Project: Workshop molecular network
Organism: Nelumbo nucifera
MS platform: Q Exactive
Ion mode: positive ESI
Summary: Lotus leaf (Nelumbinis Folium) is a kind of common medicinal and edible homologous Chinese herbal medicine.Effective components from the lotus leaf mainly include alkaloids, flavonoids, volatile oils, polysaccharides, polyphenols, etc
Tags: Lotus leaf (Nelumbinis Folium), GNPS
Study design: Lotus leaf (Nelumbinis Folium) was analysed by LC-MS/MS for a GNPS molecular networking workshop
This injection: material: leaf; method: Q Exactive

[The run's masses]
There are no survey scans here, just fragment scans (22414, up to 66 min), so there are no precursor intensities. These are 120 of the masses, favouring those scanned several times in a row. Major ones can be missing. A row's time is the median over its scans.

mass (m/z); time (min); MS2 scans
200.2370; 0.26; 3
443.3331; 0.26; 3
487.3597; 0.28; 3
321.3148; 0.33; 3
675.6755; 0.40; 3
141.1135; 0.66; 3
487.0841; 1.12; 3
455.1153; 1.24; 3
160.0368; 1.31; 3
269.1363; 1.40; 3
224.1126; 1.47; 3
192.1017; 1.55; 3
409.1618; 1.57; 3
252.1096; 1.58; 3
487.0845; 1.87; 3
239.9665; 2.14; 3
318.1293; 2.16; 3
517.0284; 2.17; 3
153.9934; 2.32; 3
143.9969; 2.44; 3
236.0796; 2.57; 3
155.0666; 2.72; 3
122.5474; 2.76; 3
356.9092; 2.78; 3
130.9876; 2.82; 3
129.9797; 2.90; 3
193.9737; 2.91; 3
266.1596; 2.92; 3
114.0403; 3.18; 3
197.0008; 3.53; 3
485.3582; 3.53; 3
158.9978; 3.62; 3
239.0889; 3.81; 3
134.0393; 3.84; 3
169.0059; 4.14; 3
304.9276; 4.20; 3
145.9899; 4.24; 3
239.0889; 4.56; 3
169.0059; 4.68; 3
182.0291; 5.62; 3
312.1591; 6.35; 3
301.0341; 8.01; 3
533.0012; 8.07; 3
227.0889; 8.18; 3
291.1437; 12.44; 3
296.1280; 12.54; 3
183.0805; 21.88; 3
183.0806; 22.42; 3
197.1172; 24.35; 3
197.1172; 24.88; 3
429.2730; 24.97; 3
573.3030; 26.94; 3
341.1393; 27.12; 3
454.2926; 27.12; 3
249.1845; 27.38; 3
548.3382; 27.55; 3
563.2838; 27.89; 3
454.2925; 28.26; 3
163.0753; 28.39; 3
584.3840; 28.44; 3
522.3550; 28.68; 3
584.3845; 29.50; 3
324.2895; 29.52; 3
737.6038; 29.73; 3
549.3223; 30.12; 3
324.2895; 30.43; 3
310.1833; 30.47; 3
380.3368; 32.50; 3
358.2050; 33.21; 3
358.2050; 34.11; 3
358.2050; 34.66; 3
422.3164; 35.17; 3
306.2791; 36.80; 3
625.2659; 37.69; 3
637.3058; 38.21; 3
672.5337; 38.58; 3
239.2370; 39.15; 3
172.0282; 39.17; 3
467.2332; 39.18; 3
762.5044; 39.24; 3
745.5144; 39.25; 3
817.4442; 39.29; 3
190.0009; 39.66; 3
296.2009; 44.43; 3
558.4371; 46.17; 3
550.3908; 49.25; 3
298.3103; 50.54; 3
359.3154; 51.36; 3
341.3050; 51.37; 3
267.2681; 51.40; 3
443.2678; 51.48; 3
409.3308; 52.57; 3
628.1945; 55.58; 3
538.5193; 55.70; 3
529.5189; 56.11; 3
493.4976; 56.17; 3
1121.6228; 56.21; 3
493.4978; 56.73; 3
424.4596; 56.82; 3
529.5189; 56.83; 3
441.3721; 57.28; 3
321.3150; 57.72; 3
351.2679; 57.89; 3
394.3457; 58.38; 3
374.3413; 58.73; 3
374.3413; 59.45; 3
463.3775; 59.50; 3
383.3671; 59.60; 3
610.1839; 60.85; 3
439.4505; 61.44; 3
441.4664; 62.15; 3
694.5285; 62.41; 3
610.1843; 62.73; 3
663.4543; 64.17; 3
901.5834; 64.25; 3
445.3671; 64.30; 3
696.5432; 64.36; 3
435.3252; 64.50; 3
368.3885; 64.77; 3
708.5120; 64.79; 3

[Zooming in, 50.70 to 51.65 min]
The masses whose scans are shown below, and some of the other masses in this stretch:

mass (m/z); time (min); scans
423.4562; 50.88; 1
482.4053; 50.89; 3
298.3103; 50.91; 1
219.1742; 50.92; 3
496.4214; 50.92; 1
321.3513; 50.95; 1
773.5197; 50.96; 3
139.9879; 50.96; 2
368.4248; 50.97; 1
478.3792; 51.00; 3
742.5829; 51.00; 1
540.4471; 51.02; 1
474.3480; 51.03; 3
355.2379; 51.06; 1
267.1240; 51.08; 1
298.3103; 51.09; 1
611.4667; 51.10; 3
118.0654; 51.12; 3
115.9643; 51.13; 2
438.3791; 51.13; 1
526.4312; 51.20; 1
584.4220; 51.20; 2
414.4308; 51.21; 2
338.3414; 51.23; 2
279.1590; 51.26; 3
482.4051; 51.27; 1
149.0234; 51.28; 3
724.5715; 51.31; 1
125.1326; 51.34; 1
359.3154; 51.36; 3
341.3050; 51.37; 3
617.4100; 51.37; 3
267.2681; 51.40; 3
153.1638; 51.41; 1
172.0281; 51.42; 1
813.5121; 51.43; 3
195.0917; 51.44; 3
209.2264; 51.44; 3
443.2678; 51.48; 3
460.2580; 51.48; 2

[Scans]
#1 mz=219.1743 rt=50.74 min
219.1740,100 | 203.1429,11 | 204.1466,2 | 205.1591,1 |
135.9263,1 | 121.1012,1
Ion formula C15H23O+; adduct and structure open. Possibly formed in the source.
Peak assignments:
m/z 121.1012 C9H13+ (C6H10O lost)
m/z 203.1429 C14H19O+ (CH4 lost)
m/z 205.1591 C14H21O+ (CH2 lost)
m/z 219.1740 C15H23O+ (precursor)

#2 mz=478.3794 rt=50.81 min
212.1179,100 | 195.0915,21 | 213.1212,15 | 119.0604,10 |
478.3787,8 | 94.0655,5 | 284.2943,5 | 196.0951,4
C31H48N3O+; most likely C31H47N3O as [M+H]+. No structure assigned. Class: Benzene and substituted derivatives.
Ranked candidates for C31H47N3O [M+H]+:
CCCCCCCCCCCCCCCCCC(=O)NC(=Nc1ccccc1)Nc1ccccc1 (in silico): 0.20
other: 0.80
Peak assignments:
m/z 94.0655 C6H8N+
m/z 119.0604 C7H7N2+
m/z 195.0915 C13H11N2+
m/z 212.1179 C13H14N3+
m/z 284.2943 C18H38NO+
m/z 478.3787 C31H48N3O+ (precursor)

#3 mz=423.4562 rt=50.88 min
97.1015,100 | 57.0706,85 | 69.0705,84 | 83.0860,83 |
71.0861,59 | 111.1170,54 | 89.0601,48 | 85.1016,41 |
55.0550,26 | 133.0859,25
C29H59O+; most likely C29H58O as [M+H]+. No structure assigned.
Peak assignments:
m/z 55.0550 C4H7+
m/z 57.0706 C4H9+
m/z 69.0705 C5H9+
m/z 71.0861 C5H11+
m/z 83.0860 C6H11+
m/z 85.1016 C6H13+
m/z 97.1015 C7H13+
m/z 111.1170 C8H15+

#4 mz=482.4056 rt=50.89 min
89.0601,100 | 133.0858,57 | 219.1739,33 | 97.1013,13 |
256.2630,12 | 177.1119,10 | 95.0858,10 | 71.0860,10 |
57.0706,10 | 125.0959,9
C25H56NO7+; most likely C25H52O7 as [M+NH4]+. No structure assigned. This scan alone may not settle the call.
Ranked candidates for C25H52O7 [M+NH4]+:
CCCCCCCCCCCCCOCCOCCOCCOCCOCCOCCO: 0.17
CCCCCCCCCCCC(C)OCCOCCOCCOCCOCCOCCO (in silico): 0.10
CC(C)CCCCCCCCCCOCCOCCOCCOCCOCCOCCO: 0.03
other: 0.70
Peak assignments:
m/z 57.0706 C4H9+
m/z 71.0860 C5H11+
m/z 95.0858 C7H11+
m/z 97.1013 C7H13+
m/z 125.0959 C8H13O+
m/z 219.1739 C15H23O+
m/z 256.2630 C16H34NO+

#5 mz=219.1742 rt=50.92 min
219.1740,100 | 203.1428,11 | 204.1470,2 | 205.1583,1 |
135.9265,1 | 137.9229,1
Ion formula C15H23O+; adduct and structure open. Possibly formed in the source.
Peak assignments:
m/z 203.1428 C14H19O+ (CH4 lost)
m/z 205.1583 C14H21O+ (CH2 lost)
m/z 219.1740 C15H23O+ (precursor)

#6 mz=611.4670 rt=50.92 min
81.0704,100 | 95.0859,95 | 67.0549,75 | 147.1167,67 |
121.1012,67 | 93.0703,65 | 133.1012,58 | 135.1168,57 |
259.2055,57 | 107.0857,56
Ion formula C39H63O5+; adduct and structure open.
Peak assignments:
m/z 67.0549 C5H7+
m/z 81.0704 C6H9+
m/z 93.0703 C7H9+
m/z 95.0859 C7H11+
m/z 107.0857 C8H11+
m/z 121.1012 C9H13+
m/z 133.1012 C10H13+
m/z 135.1168 C10H15+
m/z 147.1167 C11H15+
m/z 259.2055 C18H27O+

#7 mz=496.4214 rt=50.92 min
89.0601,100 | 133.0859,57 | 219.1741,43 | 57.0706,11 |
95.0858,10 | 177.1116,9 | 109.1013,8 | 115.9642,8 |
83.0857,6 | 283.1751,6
Small ions: 133.0859 C6H13O3+, 109.1013 C8H13+, 95.0858 C7H11+, 89.0601 C4H9O2+, 83.0857 C6H11+. No confident formula. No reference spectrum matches.

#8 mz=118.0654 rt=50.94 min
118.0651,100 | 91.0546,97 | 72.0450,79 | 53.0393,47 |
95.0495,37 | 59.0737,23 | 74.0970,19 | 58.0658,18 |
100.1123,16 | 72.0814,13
Ion formula C8H8N+; adduct and structure open.

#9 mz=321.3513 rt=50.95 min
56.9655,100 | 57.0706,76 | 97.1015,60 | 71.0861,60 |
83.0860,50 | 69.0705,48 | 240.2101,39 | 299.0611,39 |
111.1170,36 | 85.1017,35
Tentative composition C23H45+.
Peak assignments:
m/z 57.0706 C4H9+
m/z 69.0705 C5H9+
m/z 71.0861 C5H11+
m/z 83.0860 C6H11+
m/z 85.1017 C6H13+
m/z 97.1015 C7H13+
m/z 111.1170 C8H15+

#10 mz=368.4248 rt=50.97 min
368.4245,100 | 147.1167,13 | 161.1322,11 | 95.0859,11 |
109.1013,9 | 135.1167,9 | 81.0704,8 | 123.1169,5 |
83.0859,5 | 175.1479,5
Tentative composition C25H54N+. This spectrum alone may not be enough to confirm it.

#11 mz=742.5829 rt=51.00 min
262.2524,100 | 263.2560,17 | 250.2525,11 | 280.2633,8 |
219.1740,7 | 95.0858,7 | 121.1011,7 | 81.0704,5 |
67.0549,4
[M+H]+ of HexCer 36:2;O3, C42H79NO9.
Peak assignments:
m/z 67.0549 C5H7+
m/z 81.0704 C6H9+
m/z 95.0858 C7H11+
m/z 121.1011 C9H13+
m/z 219.1740 C15H23O+
m/z 250.2525 C17H32N+
m/z 262.2524 C18H32N+
m/z 280.2633 C18H34NO+

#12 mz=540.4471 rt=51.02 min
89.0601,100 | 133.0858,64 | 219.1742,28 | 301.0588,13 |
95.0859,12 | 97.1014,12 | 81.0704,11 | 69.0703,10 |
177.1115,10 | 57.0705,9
Tentative composition C28H62NO8+.
Ranked candidates for C28H58O8 [M+NH4]+:
CCCCCCCCCCCCCCOCCOCCOCCOCCOCCOCCOCCO: 0.44
other: 0.56
Peak assignments:
m/z 57.0705 C4H9+
m/z 69.0703 C5H9+
m/z 81.0704 C6H9+
m/z 95.0859 C7H11+
m/z 97.1014 C7H13+
m/z 219.1742 C15H23O+

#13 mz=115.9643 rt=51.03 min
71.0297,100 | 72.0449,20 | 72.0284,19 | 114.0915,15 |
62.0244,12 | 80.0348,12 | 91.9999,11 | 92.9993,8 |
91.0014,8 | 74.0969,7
No confident formula. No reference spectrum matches.

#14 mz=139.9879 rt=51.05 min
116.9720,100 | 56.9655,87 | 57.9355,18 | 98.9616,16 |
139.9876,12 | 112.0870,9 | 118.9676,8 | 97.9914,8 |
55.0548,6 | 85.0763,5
Likely inorganic or metal-containing ion.

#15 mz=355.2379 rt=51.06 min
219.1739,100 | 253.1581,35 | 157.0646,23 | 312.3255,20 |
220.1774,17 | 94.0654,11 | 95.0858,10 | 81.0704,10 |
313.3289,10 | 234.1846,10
C22H31N2O2+; most likely C22H30N2O2 as [M+H]+. No structure assigned. Class: Benzene and substituted derivatives. This scan alone may not settle the call.
Ranked candidates for C22H30N2O2 [M+H]+:
1-[(3,5-ditert-butyl-4-hydroxyphenyl)methyl]-3-phenylurea, CC(C)(C)c1cc(CNC(=O)Nc2ccccc2)cc(C(C)(C)C)c1O: 0.26
other: 0.74
Peak assignments:
m/z 81.0704 C6H9+
m/z 94.0654 C6H8N+
m/z 95.0858 C7H11+
m/z 157.0646 C11H9O+
m/z 219.1739 C15H23O+
m/z 234.1846 C15H24NO+
m/z 253.1581 C18H21O+

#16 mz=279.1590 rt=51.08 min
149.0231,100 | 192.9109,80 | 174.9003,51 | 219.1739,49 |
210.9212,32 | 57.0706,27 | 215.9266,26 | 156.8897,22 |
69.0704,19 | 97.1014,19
C16H23O4+; most likely C16H22O4 as [M+H]+. No structure assigned. Some main peaks are unassigned, so the spectrum may be mixed.

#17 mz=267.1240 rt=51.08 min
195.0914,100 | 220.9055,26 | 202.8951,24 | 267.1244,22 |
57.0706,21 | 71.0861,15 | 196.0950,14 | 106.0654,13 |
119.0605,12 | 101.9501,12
Ranked ion formulas (unconfirmed): C15H15N4O+, score 0.87. If right, neutral C15H14N4O, [M+H]+. Assuming C15H15N4O+: peaks explained: 195.0914 C13H11N2+, 119.0605 C7H7N2+, 106.0654 C7H8N+, 57.0706 C4H9+. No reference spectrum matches.

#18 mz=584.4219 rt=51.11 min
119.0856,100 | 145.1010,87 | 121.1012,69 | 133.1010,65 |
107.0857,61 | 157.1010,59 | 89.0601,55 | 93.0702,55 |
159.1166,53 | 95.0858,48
Small ions: 159.1166 C12H15+, 157.1010 C12H13+, 145.1010 C11H13+, 133.1010 C10H13+, 121.1012 C9H13+, 119.0856 C9H11+, 107.0857 C8H11+, 95.0858 C7H11+, 93.0702 C7H9+, 89.0601 C4H9O2+. No confident formula. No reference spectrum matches.

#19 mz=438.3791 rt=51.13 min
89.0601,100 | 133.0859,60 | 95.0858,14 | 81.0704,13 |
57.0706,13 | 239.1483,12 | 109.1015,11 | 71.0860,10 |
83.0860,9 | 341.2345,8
C23H52NO6+; most likely C23H48O6 as [M+NH4]+. No structure assigned. Class: Organooxygen compounds. This scan alone may not settle the call.
Ranked candidates for C23H48O6 [M+NH4]+:
2-[2-[2-[2-(2-tridecoxyethoxy)ethoxy]ethoxy]ethoxy]ethanol, CCCCCCCCCCCCCOCCOCCOCCOCCOCCO: 0.09
CCCCCCCCCCCC(C)OCCOCCOCCOCCOCCO (in silico): 0.06
other: 0.85
Peak assignments:
m/z 57.0706 C4H9+
m/z 71.0860 C5H11+
m/z 81.0704 C6H9+
m/z 83.0860 C6H11+
m/z 95.0858 C7H11+
m/z 109.1015 C8H13+
m/z 239.1483 C10H23O6+

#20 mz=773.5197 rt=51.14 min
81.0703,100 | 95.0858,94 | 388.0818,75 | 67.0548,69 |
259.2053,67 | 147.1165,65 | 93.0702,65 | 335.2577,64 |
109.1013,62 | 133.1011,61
Small ions: 133.1011 C10H13+, 109.1013 C8H13+, 95.0858 C7H11+, 93.0702 C7H9+, 81.0703 C6H9+. No confident formula. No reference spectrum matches.

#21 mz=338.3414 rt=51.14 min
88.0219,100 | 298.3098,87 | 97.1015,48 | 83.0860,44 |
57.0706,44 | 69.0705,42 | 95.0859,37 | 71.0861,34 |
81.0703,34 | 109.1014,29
Ion formula C22H44NO+; adduct and structure open.
Peak assignments:
m/z 57.0706 C4H9+
m/z 69.0705 C5H9+
m/z 71.0861 C5H11+
m/z 81.0703 C6H9+
m/z 83.0860 C6H11+
m/z 95.0859 C7H11+
m/z 97.1015 C7H13+
m/z 109.1014 C8H13+
m/z 298.3098 C19H40NO+ (C3H4 lost)

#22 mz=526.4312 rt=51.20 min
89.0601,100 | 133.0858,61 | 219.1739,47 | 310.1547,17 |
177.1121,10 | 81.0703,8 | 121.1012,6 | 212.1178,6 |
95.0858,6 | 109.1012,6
C27H60NO8+; most likely C27H56O8 as [M+NH4]+. No structure assigned. Class: Organooxygen compounds. This scan alone may not settle the call.
Ranked candidates for C27H56O8 [M+NH4]+:
CCCCCCCCCCCCCOCCOCCOCCOCCOCCOCCOCCO: 0.17
CCCCCCCCCCCC(C)OCCOCCOCCOCCOCCOCCOCCO (in silico): 0.09
other: 0.74
Peak assignments:
m/z 81.0703 C6H9+
m/z 95.0858 C7H11+
m/z 109.1012 C8H13+
m/z 121.1012 C9H13+
m/z 219.1739 C15H23O+

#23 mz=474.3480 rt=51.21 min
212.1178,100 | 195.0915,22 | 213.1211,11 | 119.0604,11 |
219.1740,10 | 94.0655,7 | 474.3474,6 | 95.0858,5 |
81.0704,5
Small ions: 119.0604 C7H7N2+, 94.0655 C6H8N+. Ranked ion formulas (unconfirmed): C31H44N3O+, score 0.19. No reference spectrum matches.

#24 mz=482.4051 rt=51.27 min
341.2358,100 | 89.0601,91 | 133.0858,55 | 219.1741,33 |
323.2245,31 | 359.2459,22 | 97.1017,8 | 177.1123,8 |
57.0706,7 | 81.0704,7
C25H56NO7+; most likely C25H52O7 as [M+NH4]+. No structure assigned. Class: Organooxygen compounds. This scan alone may not settle the call.
Ranked candidates for C25H52O7 [M+NH4]+:
CCCCCCCCCCCCCOCCOCCOCCOCCOCCOCCO: 0.17
CCCCCCCCCCCC(C)OCCOCCOCCOCCOCCOCCO (in silico): 0.10
CC(C)CCCCCCCCCCOCCOCCOCCOCCOCCOCCO: 0.03
other: 0.70
Peak assignments:
m/z 57.0706 C4H9+
m/z 81.0704 C6H9+
m/z 97.1017 C7H13+
m/z 219.1741 C15H23O+

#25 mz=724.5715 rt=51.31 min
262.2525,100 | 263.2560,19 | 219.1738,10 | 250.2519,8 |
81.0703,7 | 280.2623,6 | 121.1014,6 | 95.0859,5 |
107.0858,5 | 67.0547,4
[M+H]+ of HexCer 36:3;O2, C42H77NO8.
Peak assignments:
m/z 67.0547 C5H7+
m/z 81.0703 C6H9+
m/z 95.0859 C7H11+
m/z 107.0858 C8H11+
m/z 121.1014 C9H13+
m/z 219.1738 C15H23O+
m/z 262.2525 C18H32N+

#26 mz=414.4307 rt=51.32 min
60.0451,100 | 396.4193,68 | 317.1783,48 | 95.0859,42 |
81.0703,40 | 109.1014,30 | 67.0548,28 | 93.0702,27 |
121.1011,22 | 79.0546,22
Small ions: 121.1011 C9H13+, 109.1014 C8H13+, 95.0859 C7H11+, 93.0702 C7H9+, 81.0703 C6H9+, 79.0546 C6H7+. No confident formula. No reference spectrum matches.

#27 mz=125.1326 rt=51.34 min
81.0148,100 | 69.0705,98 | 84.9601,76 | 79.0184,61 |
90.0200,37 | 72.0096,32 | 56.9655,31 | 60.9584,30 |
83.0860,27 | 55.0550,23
Tentative composition C9H17+. Some main peaks are unassigned, so the spectrum may be mixed.

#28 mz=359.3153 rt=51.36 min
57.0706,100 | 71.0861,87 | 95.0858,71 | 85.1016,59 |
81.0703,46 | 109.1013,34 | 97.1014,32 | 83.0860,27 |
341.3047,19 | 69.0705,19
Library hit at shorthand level: MG 18:0 | C21H42O4 | [M+H]+. Compound class: monoacylglycerol.
Peak assignments:
m/z 57.0706 C4H9+
m/z 69.0705 C5H9+
m/z 71.0861 C5H11+
m/z 81.0703 C6H9+
m/z 83.0860 C6H11+
m/z 85.1016 C6H13+
m/z 95.0858 C7H11+
m/z 97.1014 C7H13+
m/z 109.1013 C8H13+
m/z 341.3047 C21H41O3+ (H2O lost)

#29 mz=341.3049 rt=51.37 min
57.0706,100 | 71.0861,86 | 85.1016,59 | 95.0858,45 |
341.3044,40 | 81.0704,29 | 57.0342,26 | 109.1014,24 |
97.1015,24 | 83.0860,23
Elutes with scan 28, and the two masses fit one molecule, C21H42O4, as [M+H]+ there and [M+H-H2O]+ here. A weak lead: MG 18:0, C21H42O4, [M+H-H2O]+.
Peak assignments:
m/z 57.0342 C3H5O+
m/z 57.0706 C4H9+
m/z 71.0861 C5H11+
m/z 81.0704 C6H9+
m/z 83.0860 C6H11+
m/z 85.1016 C6H13+
m/z 95.0858 C7H11+
m/z 97.1015 C7H13+
m/z 109.1014 C8H13+
m/z 341.3044 C21H41O3+ (precursor)

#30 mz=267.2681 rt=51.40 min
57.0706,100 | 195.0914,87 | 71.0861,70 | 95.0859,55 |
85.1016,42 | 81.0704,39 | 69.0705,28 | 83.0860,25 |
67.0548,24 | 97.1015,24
Ion formula C18H35O+; adduct and structure open. Class: Fatty Acyls.
Peak assignments:
m/z 57.0706 C4H9+
m/z 67.0548 C5H7+
m/z 69.0705 C5H9+
m/z 71.0861 C5H11+
m/z 81.0704 C6H9+
m/z 83.0860 C6H11+
m/z 85.1016 C6H13+
m/z 95.0859 C7H11+
m/z 97.1015 C7H13+

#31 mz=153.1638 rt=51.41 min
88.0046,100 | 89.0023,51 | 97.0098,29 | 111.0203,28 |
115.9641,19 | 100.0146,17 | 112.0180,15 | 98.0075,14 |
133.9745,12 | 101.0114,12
Tentative composition C11H21+. Some main peaks are unassigned, so the spectrum may be mixed.

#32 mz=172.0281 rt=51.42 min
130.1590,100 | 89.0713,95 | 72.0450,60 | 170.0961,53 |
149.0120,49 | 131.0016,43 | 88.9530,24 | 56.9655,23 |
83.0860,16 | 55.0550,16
No confident formula. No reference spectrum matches.

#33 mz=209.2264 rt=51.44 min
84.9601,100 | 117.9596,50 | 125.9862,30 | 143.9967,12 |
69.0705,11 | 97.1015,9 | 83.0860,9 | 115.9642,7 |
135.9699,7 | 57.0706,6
Tentative composition C15H29+. Some main peaks are unassigned, so the spectrum may be mixed.

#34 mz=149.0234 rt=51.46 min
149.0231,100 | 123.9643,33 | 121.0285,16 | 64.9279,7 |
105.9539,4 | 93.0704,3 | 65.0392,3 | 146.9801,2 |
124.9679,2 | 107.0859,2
Tentative composition C8H5O3+. Possibly formed in the source.

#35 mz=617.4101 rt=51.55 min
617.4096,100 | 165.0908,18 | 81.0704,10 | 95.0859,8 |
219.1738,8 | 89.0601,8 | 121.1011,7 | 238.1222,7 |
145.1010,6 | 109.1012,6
Small ions: 145.1010 C11H13+, 121.1011 C9H13+, 109.1012 C8H13+, 95.0859 C7H11+, 89.0601 C4H9O2+, 81.0704 C6H9+. No confident formula. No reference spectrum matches.

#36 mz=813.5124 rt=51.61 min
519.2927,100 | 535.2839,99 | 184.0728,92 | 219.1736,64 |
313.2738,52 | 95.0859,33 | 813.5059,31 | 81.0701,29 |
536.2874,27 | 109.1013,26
Small ions: 109.1013 C8H13+, 95.0859 C7H11+, 81.0701 C6H9+. No confident formula. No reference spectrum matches.

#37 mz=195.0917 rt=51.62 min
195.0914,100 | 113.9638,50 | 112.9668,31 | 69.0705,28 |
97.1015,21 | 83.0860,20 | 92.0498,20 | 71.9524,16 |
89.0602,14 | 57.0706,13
Tentative composition C13H11N2+.

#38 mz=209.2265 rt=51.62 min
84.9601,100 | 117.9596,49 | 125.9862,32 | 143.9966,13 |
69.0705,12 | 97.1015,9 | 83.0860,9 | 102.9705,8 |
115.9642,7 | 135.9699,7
Tentative composition C15H29+. Some main peaks are unassigned, so the spectrum may be mixed.

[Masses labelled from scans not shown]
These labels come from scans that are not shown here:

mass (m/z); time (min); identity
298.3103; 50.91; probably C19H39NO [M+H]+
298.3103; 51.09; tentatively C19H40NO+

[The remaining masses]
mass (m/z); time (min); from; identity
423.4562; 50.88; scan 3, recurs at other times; probably C29H58O [M+H]+ (perhaps background, or a peak's tail)
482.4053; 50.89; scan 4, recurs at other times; probably C25H52O7 [M+NH4]+ (perhaps background, or a peak's tail)
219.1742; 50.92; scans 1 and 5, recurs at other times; C15H23O+ (perhaps background, or a peak's tail)
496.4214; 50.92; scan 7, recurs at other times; unknown (perhaps background, or a peak's tail)
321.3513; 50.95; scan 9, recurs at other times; tentatively C23H45+ (perhaps background, or a peak's tail)
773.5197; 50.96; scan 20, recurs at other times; unknown (perhaps background, or a peak's tail)
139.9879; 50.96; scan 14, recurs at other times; probably an inorganic or metal-containing ion (perhaps background, or a peak's tail)
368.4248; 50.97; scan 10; tentatively C25H54N+
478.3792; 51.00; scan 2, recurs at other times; probably C31H47N3O [M+H]+ (perhaps background, or a peak's tail)
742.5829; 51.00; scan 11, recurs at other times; HexCer 36:2;O3, C42H79NO9 [M+H]+ (perhaps background, or a peak's tail)
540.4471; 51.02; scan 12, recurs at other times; tentatively C28H62NO8+ (perhaps background, or a peak's tail)
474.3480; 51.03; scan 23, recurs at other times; unknown (perhaps background, or a peak's tail)
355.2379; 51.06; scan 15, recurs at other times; probably C22H30N2O2 [M+H]+ (perhaps background, or a peak's tail)
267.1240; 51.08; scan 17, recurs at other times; unknown (perhaps background, or a peak's tail)
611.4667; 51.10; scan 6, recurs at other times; C39H63O5+ (perhaps background, or a peak's tail)
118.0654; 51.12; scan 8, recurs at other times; probably C8H8N+ (perhaps background, or a peak's tail)
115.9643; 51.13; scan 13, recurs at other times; unknown (perhaps background, or a peak's tail)
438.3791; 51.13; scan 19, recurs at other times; probably C23H48O6 [M+NH4]+ (perhaps background, or a peak's tail)
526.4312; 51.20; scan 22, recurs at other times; probably C27H56O8 [M+NH4]+ (perhaps background, or a peak's tail)
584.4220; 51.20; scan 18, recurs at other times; unknown (perhaps background, or a peak's tail)
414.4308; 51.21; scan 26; unknown
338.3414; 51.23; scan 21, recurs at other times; C22H44NO+ (perhaps background, or a peak's tail)
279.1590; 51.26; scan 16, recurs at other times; probably C16H22O4 [M+H]+ (the spectrum may be mixed) (perhaps background, or a peak's tail)
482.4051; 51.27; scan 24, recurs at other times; probably C25H52O7 [M+NH4]+ (perhaps background, or a peak's tail)
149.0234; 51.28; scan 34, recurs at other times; tentatively C8H5O3+ (perhaps background, or a peak's tail)
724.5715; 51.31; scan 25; HexCer 36:3;O2, C42H77NO8 [M+H]+
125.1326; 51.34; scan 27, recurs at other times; tentatively C9H17+ (the spectrum may be mixed) (perhaps background, or a peak's tail)
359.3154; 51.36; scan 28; putatively MG 18:0, C21H42O4 [M+H]+
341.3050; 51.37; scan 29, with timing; probably [M+H-H2O]+ of the molecule that gives 359.3154 (putatively MG 18:0)
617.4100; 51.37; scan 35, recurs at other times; unknown (perhaps background, or a peak's tail)
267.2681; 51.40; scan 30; C18H35O+
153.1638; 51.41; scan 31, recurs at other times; tentatively C11H21+ (the spectrum may be mixed) (perhaps background, or a peak's tail)
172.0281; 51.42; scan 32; unknown
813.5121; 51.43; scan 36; unknown
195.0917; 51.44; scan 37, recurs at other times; tentatively C13H11N2+ (perhaps background, or a peak's tail)
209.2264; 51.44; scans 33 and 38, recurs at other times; tentatively C15H29+ (the spectrum may be mixed) (perhaps background, or a peak's tail)
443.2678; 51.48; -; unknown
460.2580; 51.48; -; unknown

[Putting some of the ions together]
- At 51.36 min, 2 masses probably come from one molecule, putatively MG 18:0 (C21H42O4): 359.3154 [M+H]+ and 341.3050 [M+H-H2O]+.